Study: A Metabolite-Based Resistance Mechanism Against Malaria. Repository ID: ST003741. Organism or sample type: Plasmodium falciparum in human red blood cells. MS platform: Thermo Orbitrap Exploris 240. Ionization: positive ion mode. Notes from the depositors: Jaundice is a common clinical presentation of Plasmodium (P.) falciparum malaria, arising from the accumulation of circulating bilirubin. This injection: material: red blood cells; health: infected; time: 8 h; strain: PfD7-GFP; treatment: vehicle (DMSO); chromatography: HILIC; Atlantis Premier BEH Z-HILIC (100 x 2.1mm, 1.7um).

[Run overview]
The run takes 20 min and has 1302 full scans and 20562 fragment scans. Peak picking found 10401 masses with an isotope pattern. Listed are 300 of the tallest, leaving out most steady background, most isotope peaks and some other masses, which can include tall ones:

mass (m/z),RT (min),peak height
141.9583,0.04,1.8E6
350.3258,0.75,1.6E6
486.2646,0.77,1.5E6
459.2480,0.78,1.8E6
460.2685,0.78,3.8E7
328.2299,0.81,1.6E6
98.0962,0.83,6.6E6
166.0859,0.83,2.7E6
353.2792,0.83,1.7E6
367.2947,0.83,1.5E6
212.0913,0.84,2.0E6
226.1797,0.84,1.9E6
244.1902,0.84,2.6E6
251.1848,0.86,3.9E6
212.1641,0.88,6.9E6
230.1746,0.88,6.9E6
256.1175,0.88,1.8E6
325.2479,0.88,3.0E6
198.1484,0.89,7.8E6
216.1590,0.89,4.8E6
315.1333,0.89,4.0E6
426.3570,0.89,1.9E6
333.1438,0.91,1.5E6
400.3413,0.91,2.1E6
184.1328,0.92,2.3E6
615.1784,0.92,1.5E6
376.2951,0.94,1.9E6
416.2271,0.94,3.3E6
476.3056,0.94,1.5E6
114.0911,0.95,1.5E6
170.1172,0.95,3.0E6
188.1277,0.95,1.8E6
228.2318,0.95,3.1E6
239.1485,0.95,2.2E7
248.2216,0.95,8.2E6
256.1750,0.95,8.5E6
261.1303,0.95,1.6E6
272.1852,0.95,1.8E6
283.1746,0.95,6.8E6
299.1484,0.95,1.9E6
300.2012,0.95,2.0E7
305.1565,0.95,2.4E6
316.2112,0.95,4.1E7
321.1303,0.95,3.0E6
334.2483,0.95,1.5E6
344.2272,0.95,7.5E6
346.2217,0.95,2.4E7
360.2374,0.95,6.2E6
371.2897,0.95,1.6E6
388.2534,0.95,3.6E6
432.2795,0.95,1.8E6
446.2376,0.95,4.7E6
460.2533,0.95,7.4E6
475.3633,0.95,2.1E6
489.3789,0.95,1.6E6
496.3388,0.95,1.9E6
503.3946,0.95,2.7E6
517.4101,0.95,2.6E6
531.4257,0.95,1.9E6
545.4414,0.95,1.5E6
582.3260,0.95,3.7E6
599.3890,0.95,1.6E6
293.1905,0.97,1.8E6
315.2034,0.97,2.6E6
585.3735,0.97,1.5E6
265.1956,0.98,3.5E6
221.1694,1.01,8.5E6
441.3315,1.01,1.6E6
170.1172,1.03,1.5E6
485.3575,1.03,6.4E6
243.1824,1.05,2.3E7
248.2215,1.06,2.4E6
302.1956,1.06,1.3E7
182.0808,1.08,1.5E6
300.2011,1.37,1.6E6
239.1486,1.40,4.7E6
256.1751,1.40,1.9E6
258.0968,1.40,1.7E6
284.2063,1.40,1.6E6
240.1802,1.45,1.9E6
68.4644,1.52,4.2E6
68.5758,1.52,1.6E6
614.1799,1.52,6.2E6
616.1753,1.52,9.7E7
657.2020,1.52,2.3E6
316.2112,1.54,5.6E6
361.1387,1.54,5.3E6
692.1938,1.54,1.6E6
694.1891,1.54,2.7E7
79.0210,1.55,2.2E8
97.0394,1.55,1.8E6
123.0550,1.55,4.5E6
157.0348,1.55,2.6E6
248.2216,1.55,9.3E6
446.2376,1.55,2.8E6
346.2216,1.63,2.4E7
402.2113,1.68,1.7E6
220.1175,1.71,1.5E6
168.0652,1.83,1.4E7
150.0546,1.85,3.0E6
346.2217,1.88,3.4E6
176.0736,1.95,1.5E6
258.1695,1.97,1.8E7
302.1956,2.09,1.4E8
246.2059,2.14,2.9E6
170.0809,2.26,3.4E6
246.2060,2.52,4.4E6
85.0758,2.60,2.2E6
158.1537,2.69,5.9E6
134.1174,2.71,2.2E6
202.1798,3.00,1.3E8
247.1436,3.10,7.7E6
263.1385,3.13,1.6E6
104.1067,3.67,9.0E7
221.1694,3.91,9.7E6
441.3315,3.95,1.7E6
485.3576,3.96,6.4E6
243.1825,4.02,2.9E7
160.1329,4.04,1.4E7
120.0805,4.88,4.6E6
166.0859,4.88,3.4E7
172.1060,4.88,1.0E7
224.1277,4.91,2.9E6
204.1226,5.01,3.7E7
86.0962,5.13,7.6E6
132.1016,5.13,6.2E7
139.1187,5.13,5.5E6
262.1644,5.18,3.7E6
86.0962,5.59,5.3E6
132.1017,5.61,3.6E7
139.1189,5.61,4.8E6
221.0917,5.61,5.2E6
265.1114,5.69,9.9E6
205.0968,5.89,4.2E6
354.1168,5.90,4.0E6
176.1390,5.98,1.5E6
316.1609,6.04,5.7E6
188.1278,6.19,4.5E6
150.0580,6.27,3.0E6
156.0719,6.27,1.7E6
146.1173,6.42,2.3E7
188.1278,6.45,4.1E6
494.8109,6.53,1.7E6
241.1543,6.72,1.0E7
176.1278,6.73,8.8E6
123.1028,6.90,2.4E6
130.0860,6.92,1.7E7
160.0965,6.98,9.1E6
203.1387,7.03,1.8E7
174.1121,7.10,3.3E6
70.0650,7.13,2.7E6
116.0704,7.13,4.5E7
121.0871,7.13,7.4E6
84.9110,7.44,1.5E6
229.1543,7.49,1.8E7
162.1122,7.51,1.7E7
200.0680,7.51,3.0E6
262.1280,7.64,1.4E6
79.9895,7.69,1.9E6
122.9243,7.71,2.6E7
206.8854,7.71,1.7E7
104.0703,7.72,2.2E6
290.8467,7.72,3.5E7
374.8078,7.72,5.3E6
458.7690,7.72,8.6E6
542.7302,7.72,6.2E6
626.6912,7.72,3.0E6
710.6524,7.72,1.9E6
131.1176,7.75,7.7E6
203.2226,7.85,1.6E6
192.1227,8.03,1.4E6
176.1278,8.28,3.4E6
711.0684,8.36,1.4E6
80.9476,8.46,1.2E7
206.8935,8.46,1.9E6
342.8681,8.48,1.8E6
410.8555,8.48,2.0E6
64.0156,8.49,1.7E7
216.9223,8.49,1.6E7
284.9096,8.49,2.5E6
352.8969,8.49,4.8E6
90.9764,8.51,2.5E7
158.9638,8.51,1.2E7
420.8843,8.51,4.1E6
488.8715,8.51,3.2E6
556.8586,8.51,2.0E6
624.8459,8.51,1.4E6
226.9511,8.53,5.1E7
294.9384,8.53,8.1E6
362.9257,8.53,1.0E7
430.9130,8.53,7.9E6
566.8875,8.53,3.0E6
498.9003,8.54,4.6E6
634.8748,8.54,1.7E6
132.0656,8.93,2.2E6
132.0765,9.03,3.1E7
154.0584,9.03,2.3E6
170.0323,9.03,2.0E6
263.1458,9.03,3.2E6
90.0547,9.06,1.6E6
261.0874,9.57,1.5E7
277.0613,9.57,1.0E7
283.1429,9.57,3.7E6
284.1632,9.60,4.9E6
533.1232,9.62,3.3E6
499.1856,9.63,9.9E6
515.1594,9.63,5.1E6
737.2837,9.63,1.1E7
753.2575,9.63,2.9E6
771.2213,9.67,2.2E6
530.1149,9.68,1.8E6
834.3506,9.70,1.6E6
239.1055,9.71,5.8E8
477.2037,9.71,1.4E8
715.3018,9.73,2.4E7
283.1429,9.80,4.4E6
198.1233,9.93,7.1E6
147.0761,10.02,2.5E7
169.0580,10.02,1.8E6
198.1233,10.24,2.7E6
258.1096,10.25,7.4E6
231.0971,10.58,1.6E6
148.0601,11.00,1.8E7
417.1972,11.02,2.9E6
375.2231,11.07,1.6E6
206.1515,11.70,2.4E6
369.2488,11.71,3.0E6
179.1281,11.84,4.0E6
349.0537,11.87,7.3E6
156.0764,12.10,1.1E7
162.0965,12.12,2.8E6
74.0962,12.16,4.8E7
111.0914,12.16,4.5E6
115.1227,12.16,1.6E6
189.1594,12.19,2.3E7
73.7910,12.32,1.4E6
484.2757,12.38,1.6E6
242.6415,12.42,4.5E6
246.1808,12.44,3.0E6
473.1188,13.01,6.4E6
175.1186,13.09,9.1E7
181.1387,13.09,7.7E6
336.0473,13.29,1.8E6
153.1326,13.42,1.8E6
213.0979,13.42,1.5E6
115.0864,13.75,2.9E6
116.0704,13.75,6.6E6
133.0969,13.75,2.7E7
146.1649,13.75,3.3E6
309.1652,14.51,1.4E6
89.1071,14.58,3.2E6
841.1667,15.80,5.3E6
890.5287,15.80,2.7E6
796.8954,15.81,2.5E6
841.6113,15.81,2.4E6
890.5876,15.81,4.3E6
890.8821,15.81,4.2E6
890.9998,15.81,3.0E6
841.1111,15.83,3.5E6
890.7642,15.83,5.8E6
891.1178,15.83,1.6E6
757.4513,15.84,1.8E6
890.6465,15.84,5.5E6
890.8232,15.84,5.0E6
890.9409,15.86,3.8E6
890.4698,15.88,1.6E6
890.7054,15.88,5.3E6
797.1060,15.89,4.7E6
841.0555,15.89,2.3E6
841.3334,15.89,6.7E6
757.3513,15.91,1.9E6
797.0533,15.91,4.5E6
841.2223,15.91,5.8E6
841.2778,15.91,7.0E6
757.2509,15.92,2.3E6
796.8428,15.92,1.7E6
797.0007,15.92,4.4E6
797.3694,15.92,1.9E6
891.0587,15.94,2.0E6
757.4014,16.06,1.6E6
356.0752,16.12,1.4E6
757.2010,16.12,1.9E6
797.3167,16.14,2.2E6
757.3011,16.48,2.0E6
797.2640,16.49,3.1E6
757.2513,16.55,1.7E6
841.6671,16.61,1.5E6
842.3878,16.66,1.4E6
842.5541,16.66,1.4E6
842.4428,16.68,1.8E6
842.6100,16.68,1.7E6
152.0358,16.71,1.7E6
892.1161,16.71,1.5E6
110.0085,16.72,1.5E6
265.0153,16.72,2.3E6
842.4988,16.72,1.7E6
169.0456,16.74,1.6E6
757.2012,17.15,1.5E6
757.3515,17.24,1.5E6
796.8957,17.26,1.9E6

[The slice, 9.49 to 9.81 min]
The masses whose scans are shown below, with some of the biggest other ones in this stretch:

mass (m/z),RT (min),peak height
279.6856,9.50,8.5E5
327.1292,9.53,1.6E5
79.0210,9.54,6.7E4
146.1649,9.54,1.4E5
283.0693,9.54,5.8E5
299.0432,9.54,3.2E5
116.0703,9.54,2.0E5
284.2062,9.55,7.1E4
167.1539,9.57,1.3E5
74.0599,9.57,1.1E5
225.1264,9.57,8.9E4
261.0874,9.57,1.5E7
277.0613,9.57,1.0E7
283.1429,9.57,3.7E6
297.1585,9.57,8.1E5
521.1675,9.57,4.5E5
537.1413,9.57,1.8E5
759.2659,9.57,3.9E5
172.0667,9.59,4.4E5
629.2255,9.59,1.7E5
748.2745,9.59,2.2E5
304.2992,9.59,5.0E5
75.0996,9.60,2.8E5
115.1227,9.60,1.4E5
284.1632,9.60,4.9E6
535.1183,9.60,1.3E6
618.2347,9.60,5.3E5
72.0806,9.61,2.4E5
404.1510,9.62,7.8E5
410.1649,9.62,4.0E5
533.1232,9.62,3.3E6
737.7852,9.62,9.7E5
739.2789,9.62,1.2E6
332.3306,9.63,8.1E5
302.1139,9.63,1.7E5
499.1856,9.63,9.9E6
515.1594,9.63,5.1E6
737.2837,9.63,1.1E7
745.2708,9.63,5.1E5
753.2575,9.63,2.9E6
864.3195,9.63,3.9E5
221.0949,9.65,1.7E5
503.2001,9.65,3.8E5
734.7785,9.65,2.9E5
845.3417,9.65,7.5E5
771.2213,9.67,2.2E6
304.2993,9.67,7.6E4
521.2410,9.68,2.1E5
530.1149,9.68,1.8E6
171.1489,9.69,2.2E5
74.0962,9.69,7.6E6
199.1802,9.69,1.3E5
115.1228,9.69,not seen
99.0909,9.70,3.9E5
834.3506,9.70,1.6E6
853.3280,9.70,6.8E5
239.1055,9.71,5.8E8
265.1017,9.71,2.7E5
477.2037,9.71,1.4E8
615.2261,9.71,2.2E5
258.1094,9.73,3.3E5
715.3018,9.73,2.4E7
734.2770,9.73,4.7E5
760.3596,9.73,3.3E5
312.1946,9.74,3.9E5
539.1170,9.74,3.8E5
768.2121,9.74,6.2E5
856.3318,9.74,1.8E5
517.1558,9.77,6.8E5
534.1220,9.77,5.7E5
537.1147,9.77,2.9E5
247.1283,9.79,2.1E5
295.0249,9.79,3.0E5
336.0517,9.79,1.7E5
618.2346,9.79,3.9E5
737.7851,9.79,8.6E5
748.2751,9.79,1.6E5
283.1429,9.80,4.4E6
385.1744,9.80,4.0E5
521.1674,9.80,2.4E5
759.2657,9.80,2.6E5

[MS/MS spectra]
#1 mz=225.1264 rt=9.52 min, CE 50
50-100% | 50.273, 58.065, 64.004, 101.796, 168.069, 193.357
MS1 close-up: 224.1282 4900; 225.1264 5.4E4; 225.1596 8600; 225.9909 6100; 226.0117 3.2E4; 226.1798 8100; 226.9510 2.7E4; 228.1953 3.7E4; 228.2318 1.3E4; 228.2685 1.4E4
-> Likely formula C8H20N2O3S ([M+H]+, ion C8H21N2O3S+). Some main peaks are unassigned, so the spectrum may be mixed.

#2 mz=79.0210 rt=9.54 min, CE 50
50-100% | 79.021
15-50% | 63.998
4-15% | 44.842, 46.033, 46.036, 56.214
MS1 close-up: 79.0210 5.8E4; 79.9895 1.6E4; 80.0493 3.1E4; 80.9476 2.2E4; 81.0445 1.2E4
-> Likely formula C2H6OS ([M+H]+, ion C2H7OS+).

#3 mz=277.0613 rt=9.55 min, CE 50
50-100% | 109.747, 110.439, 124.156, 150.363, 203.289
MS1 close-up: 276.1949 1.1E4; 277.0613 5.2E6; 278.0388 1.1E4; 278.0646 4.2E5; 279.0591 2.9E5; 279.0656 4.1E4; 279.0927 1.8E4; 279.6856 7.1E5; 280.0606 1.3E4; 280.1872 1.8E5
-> The ion is C8H18KN2O4S+. This ion alone may not settle the call. Some main peaks are unassigned, so the spectrum may be mixed.

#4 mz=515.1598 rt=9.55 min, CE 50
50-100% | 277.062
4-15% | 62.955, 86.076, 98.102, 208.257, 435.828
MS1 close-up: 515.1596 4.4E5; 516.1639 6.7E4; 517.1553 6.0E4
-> The ion is C16H36KN4O8S2+. This ion alone may not settle the call. Estimated probability 0.98.

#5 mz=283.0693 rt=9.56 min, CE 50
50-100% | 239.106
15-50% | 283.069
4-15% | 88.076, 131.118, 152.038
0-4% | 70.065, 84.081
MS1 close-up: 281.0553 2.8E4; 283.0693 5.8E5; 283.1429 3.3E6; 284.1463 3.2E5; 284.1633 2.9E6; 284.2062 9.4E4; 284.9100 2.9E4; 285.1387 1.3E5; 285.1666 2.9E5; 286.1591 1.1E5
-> Elutes with scan 3, and the two masses fit one molecule, C8H18N2O4S, as [M+K]+ there and [M+2Na-H]+ here. Going by this scan only: Low-mass fragments fit 131.118 C6H15N2O+, 88.076 C4H10NO+. Formula: undetermined. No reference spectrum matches. The spectrum may be mixed.

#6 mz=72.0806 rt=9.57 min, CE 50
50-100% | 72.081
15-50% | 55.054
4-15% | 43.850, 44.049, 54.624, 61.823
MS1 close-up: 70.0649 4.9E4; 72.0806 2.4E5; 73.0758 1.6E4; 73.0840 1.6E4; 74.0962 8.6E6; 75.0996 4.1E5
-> Likely formula C4H9N ([M+H]+, ion C4H10N+). Estimated probability 0.88.
Peak assignments:
  44.049 C2H6N+ loss of C2H4
  55.054 C4H7+ loss of NH3
  72.081 C4H10N+ precursor
Candidates, with the chance of each:
  Pyrrolidine, C1CCNC1 as [M+H]+: 0.22
  1-aminobutan-2-ol, CCC(O)CN as [M+H-H2O]+: 0.03
  something else: 0.75

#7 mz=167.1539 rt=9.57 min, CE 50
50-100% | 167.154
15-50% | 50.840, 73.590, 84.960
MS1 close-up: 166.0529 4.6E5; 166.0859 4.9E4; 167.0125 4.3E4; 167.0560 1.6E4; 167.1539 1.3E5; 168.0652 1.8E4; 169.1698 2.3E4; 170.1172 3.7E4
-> The ion is C10H19N2+. This ion alone may not settle the call.

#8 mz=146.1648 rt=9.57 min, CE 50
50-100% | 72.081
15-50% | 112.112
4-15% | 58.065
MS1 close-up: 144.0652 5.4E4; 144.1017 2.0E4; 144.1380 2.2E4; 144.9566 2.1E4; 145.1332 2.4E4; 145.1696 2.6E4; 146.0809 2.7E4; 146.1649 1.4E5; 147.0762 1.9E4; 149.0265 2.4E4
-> Likely spermidine, NCCCCNCCCN or a close isomer (C7H19N3, [M+H]+). Estimated probability 0.84. Likely class: Organonitrogen compounds.
Peak assignments:
  58.065 C3H8N+ loss of C4H12N2
  72.081 C4H10N+ loss of C3H10N2
Candidates for C7H19N3 [M+H]+, with the chance of each:
  spermidine, NCCCCNCCCN: 0.49
  something else: 0.51

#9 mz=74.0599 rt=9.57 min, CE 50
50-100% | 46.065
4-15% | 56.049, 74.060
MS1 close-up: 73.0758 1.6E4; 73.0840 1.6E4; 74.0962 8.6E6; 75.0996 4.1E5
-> [M+H]+ of C3H7NO; best candidate, uncertain: Dimethylformamide, CN(C)C=O. Estimated probability 0.53. The spectrum may be mixed.
Peak assignments:
  46.065 C2H8N+ loss of CO
  56.049 C3H6N+ loss of H2O
  74.060 C3H8NO+ precursor
Candidates for C3H7NO [M+H]+, with the chance of each:
  Dimethylformamide, CN(C)C=O: 0.53
  N-Methylacetamide, CNC(C)=O: 0.13
  Aminoacetone, CC(=O)CN: 0.04
  Propanamide, CCC(N)=O: 0.03
  something else: 0.27

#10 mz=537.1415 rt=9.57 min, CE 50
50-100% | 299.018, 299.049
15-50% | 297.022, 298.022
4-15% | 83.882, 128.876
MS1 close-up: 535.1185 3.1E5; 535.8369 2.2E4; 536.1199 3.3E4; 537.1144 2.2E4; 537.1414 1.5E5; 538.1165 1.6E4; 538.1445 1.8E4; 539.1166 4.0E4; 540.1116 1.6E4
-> Tentative composition C16H35KN4NaO8S2+. This ion alone may not settle the call. Estimated probability 0.83.
Peak assignments:
  299.018 C6H13KN4NaO4S+

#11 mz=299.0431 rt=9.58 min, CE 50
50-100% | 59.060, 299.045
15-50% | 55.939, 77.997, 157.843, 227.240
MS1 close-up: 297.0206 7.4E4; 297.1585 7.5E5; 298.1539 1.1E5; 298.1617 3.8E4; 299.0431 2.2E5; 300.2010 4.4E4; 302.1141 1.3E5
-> The ion is C8H17KN2NaO4S+. This ion alone may not settle the call. Estimated probability 0.95.
Peak assignments:
  59.060 C2H7N2+
  77.997 C4NO+
  299.045 C8H17KN2NaO4S+ precursor

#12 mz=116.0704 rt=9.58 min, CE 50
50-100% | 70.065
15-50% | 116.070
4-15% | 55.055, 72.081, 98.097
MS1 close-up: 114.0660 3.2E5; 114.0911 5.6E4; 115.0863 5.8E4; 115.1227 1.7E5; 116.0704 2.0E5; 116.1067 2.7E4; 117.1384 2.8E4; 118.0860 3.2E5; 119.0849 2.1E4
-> Likely formula C5H9NO2 ([M+H]+, ion C5H10NO2+). Estimated probability 0.90. Likely class: Carboxylic acids and derivatives.
Peak assignments:
  55.055 C4H7+ loss of CH3NO2
  70.065 C4H8N+ loss of CH2O2
  72.081 C4H10N+ loss of CO2
  116.070 C5H10NO2+ precursor
Candidates for C5H9NO2 [M+H]+, with the chance of each:
  1-methylazetidine-2-carboxylic acid, CN1CCC1C(=O)O: 0.15
  Proline, O=C(O)C1CCCN1: 0.06
  something else: 0.79

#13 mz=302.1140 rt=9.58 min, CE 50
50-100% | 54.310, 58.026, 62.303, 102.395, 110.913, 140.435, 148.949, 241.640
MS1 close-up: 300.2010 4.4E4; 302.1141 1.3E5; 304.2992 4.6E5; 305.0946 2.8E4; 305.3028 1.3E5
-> The ion is C10H21N3NaO4S+. This ion alone may not settle the call. Some main peaks are unassigned, so the spectrum may be mixed.

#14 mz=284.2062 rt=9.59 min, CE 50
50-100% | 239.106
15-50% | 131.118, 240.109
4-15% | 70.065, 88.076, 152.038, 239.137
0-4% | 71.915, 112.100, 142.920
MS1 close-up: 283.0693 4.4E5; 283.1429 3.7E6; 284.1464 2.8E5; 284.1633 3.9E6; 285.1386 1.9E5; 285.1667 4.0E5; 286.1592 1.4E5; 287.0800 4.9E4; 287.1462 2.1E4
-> Low-mass fragments fit 131.118 C6H15N2O+, 88.076 C4H10NO+, 70.065 C4H8N+. Formula: undetermined. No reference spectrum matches. The spectrum may be mixed.

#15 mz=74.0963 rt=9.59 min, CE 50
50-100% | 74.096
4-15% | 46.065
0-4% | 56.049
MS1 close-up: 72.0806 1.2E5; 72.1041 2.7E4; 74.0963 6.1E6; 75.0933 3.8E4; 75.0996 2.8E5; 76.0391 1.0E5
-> The ion is C4H12N+. Estimated probability 1.00. Likely class: Organonitrogen compounds.
Peak assignments:
  46.065 C2H8N+ loss of C2H4
  74.096 C4H12N+ precursor

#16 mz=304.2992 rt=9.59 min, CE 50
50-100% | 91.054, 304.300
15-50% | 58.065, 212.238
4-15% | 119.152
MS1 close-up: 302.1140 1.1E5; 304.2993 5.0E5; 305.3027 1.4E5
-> [M]+ of C21H38N: Benzododecinium, CCCCCCCCCCCC[N+](C)(C)Cc1ccccc1, or an isomer much like it. Estimated probability 0.97. Likely class: Benzene and substituted derivatives.
Peak assignments:
  58.065 C3H8N+
  91.054 C7H7+
  212.238 C14H30N+ loss of C7H8
  304.300 C21H38N+ precursor

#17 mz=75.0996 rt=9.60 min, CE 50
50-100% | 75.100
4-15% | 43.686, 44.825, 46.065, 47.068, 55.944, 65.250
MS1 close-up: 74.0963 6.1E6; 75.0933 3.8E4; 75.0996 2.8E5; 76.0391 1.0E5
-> The ion is C4H12N+. What was isolated is the M+1 isotope of that ion.

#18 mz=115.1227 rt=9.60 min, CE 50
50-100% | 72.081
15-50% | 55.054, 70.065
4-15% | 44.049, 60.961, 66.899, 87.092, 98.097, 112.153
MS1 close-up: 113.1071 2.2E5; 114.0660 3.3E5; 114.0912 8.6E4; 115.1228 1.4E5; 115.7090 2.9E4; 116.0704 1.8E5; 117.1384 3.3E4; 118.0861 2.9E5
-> Likely formula C6H14N2 ([M+H]+, ion C6H15N2+). Estimated probability 0.74.
Peak assignments:
  44.049 C2H6N+ loss of C4H9N
  55.054 C4H7+ loss of C2H8N2
  70.065 C4H8N+ loss of C2H7N
  72.081 C4H10N+ loss of C2H5N
  87.092 C4H11N2+ loss of C2H4
  98.097 C6H12N+ loss of NH3
Candidates for C6H14N2 [M+H]+, with the chance of each:
  2,4,5-trimethylimidazolidine, CC1NC(C)C(C)N1: 0.05
  2-methyl-1,3-diazepane, CC1NCCCCN1: 0.04
  N'-ethenylbutane-1,4-diamine, C=CNCCCCN: 0.04
  2-(aziridin-1-yl)-2-methylpropan-1-amine, CC(C)(CN)N1CC1: 0.03
  something else: 0.84

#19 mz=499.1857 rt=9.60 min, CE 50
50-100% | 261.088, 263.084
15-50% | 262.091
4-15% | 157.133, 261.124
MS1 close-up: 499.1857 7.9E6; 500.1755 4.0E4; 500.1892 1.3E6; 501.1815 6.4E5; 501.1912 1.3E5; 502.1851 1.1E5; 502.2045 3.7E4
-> Appears at about the same time as scan 4, and together they fit one molecule, C16H36N4O8S2, as [M+K]+ there and [M+Na]+ here. That would make the ion C16H36N4NaO8S2+.
Peak assignments:
  157.133 C8H17N2O+

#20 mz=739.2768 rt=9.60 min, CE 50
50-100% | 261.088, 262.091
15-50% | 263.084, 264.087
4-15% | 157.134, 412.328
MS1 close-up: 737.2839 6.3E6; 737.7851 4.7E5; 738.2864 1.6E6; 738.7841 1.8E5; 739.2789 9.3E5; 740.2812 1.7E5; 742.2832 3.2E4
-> Low-mass fragments fit 157.134 C8H17N2O+. Candidate ion formulas, none certain: C31H43N6O15+, score 0.26. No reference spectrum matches.

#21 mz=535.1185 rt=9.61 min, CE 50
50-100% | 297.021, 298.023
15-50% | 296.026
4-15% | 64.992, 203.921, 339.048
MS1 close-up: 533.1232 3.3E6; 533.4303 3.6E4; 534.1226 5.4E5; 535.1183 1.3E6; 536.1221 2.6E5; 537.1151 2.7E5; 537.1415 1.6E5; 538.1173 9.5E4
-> Formula: undetermined. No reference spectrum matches.

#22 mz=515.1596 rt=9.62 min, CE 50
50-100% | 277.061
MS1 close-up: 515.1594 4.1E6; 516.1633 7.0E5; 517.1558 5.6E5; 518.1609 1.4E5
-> The ion is C16H36KN4O8S2+. This ion alone may not settle the call. Estimated probability 0.98.

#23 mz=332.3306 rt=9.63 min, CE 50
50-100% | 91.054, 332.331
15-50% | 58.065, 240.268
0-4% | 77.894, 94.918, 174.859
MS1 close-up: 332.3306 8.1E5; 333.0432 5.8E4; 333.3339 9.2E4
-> The ion is C23H42N+. Estimated probability 1.00.
Peak assignments:
  58.065 C3H8N+
  91.054 C7H7+
  240.268 C16H34N+ loss of C7H8
  332.331 C23H42N+ precursor

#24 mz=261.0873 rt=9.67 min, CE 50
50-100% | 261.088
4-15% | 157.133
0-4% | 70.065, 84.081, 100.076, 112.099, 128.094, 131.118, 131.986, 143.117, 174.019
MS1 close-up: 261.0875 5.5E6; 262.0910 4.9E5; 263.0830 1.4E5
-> Comes out with scan 3, and the two masses fit one molecule, C8H18N2O4S, as [M+K]+ there and [M+Na]+ here. 4-(2-Hydroxyethyl)-1-piperazineethanesulfonic acid, O=S(=O)(O)CCN1CCN(CCO)CC1; C8H18N2O4S, [M+Na]+. No standard was run. Estimated probability 0.98. Likely class: Diazinanes.
Peak assignments:
  70.065 C4H8N+
  84.081 C5H10N+
  100.076 C5H10NO+
  131.118 C6H15N2O+
  143.117 C7H15N2O+
  157.133 C8H17N2O+
  174.019 C4H9NNaO3S+ loss of C4H9NO
  261.088 C8H18N2NaO4S+ precursor
Candidates for C8H18N2O4S [M+Na]+, with the chance of each:
  4-(2-Hydroxyethyl)-1-piperazineethanesulfonic acid, O=S(=O)(O)CCN1CCN(CCO)CC1: 0.98
  something else: 0.02

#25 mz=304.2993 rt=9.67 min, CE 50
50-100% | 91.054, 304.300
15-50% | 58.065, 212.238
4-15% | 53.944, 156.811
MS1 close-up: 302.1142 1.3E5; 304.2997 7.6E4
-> The ion is C21H38N+. Estimated probability 1.00. Likely class: Benzene and substituted derivatives.
Peak assignments:
  58.065 C3H8N+
  91.054 C7H7+
  212.238 C14H30N+ loss of C7H8
  304.300 C21H38N+ precursor

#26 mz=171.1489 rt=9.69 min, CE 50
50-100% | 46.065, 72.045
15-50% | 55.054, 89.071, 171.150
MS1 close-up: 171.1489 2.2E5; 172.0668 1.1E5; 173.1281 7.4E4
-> Likely formula C9H18N2O ([M+H]+, ion C9H19N2O+). Estimated probability 0.99. Likely class: Organic carbonic acids and derivatives.
Peak assignments:
  46.065 C2H8N+
  55.054 C4H7+
  72.045 C3H6NO+ loss of C6H13N
  89.071 C3H9N2O+ loss of C6H10
  171.150 C9H19N2O+ precursor
Candidates for C9H18N2O [M+H]+, with the chance of each:
  3-Cyclohexyl-1,1-dimethylurea, CN(C)C(=O)NC1CCCCC1: 0.31
  something else: 0.69

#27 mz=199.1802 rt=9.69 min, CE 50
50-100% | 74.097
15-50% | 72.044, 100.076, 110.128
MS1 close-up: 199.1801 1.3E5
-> Likely formula C11H22N2O ([M+H]+, ion C11H23N2O+). Estimated probability 0.91. Likely class: Organic carbonic acids and derivatives.
Peak assignments:
  72.044 C3H6NO+
  74.097 C4H12N+
  100.076 C5H10NO+ loss of C6H13N

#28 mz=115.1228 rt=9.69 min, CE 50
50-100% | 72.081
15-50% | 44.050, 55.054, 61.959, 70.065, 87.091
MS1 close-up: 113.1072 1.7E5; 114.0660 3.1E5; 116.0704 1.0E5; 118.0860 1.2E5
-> Likely formula C6H14N2 ([M+H]+, ion C6H15N2+). Estimated probability 0.73.
Peak assignments:
  44.050 C2H6N+ loss of C4H9N
  55.054 C4H7+ loss of C2H8N2
  70.065 C4H8N+ loss of C2H7N
  72.081 C4H10N+ loss of C2H5N
  87.091 C4H11N2+ loss of C2H4
Candidates for C6H14N2 [M+H]+, with the chance of each:
  2,4,5-trimethylimidazolidine, CC1NC(C)C(C)N1: 0.05
  2-methyl-1,3-diazepane, CC1NCCCCN1: 0.04
  N'-ethenylbutane-1,4-diamine, C=CNCCCCN: 0.04
  2-(aziridin-1-yl)-2-methylpropan-1-amine, CC(C)(CN)N1CC1: 0.03
  something else: 0.84

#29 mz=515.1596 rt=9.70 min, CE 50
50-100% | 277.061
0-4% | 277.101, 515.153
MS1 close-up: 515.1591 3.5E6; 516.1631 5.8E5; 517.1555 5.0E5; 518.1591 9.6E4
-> The ion is C16H36KN4O8S2+. This ion alone may not settle the call. Estimated probability 0.98.

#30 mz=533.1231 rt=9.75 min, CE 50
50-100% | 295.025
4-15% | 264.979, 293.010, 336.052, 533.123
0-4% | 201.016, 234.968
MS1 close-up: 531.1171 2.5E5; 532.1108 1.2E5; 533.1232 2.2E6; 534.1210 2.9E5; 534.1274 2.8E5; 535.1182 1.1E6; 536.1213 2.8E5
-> Formula: undetermined. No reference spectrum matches.

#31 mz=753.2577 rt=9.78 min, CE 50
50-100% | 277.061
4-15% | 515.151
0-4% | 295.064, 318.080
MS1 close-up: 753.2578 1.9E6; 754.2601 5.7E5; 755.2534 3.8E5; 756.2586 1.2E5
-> Candidate ion formulas, none certain: C34H42N4NaO14+, score 0.11; C40H41N4O9S+, score 0.10. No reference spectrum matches.

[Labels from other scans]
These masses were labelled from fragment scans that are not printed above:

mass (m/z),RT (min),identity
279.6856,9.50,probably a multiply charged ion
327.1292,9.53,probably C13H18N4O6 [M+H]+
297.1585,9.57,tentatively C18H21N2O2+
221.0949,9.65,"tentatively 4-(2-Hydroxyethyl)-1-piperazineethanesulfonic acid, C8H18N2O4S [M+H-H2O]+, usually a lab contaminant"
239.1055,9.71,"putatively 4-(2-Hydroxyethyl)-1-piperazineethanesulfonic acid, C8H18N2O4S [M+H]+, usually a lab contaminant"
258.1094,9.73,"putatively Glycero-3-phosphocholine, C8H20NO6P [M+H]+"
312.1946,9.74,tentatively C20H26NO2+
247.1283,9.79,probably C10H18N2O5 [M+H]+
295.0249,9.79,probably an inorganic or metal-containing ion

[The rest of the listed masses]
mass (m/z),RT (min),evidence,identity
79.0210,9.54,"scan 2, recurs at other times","probably C2H6OS [M+H]+ (perhaps background, or a peak's tail)"
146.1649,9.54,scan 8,"likely spermidine or an isomer, C7H19N3 [M+H]+"
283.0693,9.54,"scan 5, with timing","probably [M+2Na-H]+ of the molecule that gives 261.0874 (C8H18N2O4S), usually a lab contaminant"
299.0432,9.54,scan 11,probably C8H17KN2NaO4S+
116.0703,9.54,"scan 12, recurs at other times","probably C5H9NO2 [M+H]+ (perhaps background, or a peak's tail)"
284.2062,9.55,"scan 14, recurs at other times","unknown (perhaps background, or a peak's tail)"
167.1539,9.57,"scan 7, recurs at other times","probably C10H19N2+ (perhaps background, or a peak's tail)"
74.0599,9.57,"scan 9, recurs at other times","tentatively Dimethylformamide, C3H7NO [M+H]+ (the spectrum may be mixed), usually a lab contaminant (perhaps background, or a peak's tail)"
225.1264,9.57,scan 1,probably C8H20N2O3S [M+H]+ (the spectrum may be mixed)
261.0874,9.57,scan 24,"4-(2-Hydroxyethyl)-1-piperazineethanesulfonic acid, C8H18N2O4S [M+Na]+, usually a lab contaminant"
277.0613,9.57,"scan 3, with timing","probably [M+K]+ of the molecule that gives 261.0874 (C8H18N2O4S), usually a lab contaminant"
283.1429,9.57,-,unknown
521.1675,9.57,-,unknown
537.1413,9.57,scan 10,tentatively C16H35KN4NaO8S2+
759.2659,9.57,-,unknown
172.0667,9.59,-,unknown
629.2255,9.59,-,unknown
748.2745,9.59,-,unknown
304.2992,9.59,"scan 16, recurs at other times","Benzododecinium or an isomer, C21H38N [M]+, usually a lab contaminant (perhaps background, or a peak's tail)"
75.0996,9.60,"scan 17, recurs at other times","perhaps an isotope peak of C4H12N+ (perhaps background, or a peak's tail)"
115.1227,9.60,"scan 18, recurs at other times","probably C6H14N2 [M+H]+ (perhaps background, or a peak's tail)"
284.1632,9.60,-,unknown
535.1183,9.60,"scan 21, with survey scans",probably an isotope peak of 533.1232
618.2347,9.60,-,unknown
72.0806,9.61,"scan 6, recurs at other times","probably C4H9N [M+H]+ (perhaps background, or a peak's tail)"
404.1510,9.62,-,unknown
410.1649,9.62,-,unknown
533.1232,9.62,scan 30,unknown
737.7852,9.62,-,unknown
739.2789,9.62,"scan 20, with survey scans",probably an isotope peak of 737.2837
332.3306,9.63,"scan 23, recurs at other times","C23H42N+ (perhaps background, or a peak's tail)"
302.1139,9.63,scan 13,probably C10H21N3NaO4S+ (the spectrum may be mixed)
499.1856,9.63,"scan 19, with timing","probably [2M+Na]+ of the molecule that gives 221.0949 (C8H18N2O4S), usually a lab contaminant"
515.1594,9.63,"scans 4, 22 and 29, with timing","probably [2M+K]+ of the molecule that gives 221.0949 (C8H18N2O4S), usually a lab contaminant"
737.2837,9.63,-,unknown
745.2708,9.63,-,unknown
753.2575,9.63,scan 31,unknown
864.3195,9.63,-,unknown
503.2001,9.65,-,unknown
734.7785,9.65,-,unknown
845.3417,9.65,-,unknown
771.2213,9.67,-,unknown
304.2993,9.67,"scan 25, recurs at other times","C21H38N+ (perhaps background, or a peak's tail)"
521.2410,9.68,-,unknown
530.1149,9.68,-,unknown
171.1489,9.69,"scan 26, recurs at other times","probably C9H18N2O [M+H]+ (perhaps background, or a peak's tail)"
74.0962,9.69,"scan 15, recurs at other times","C4H12N+ (perhaps background, or a peak's tail)"
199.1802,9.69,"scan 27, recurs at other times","probably C11H22N2O [M+H]+ (perhaps background, or a peak's tail)"
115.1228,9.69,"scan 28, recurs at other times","probably C6H14N2 [M+H]+ (not in the survey scan, so doubtful) (perhaps background, or a peak's tail)"
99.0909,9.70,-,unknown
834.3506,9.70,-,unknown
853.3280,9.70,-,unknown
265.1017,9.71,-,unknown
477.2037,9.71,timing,"probably [2M+H]+ of the molecule that gives 239.1055 (C8H18N2O4S), usually a lab contaminant"
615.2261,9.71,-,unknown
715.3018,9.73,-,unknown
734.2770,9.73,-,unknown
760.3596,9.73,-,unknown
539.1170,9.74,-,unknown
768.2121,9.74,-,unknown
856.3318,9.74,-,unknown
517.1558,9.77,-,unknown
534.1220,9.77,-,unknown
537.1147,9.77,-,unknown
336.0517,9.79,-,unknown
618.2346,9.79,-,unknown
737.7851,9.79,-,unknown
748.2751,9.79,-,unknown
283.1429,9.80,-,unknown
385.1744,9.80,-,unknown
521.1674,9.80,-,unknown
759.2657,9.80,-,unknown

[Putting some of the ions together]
- At 9.57 min, 3 masses probably come from one molecule, 4-(2-Hydroxyethyl)-1-piperazineethanesulfonic acid (C8H18N2O4S), usually a lab contaminant: 261.0874 [M+Na]+, 277.0613 [M+K]+ and 283.0693 [M+2Na-H]+.
- At 9.65 min, 3 masses probably come from one molecule, tentatively 4-(2-Hydroxyethyl)-1-piperazineethanesulfonic acid (C8H18N2O4S), usually a lab contaminant: 221.0949 [M+H-H2O]+, 499.1856 [2M+Na]+ and 515.1594 [2M+K]+.
- At 9.71 min, 2 masses probably come from one molecule, putatively 4-(2-Hydroxyethyl)-1-piperazineethanesulfonic acid (C8H18N2O4S), usually a lab contaminant: 239.1055 [M+H]+ and 477.2037 [2M+H]+.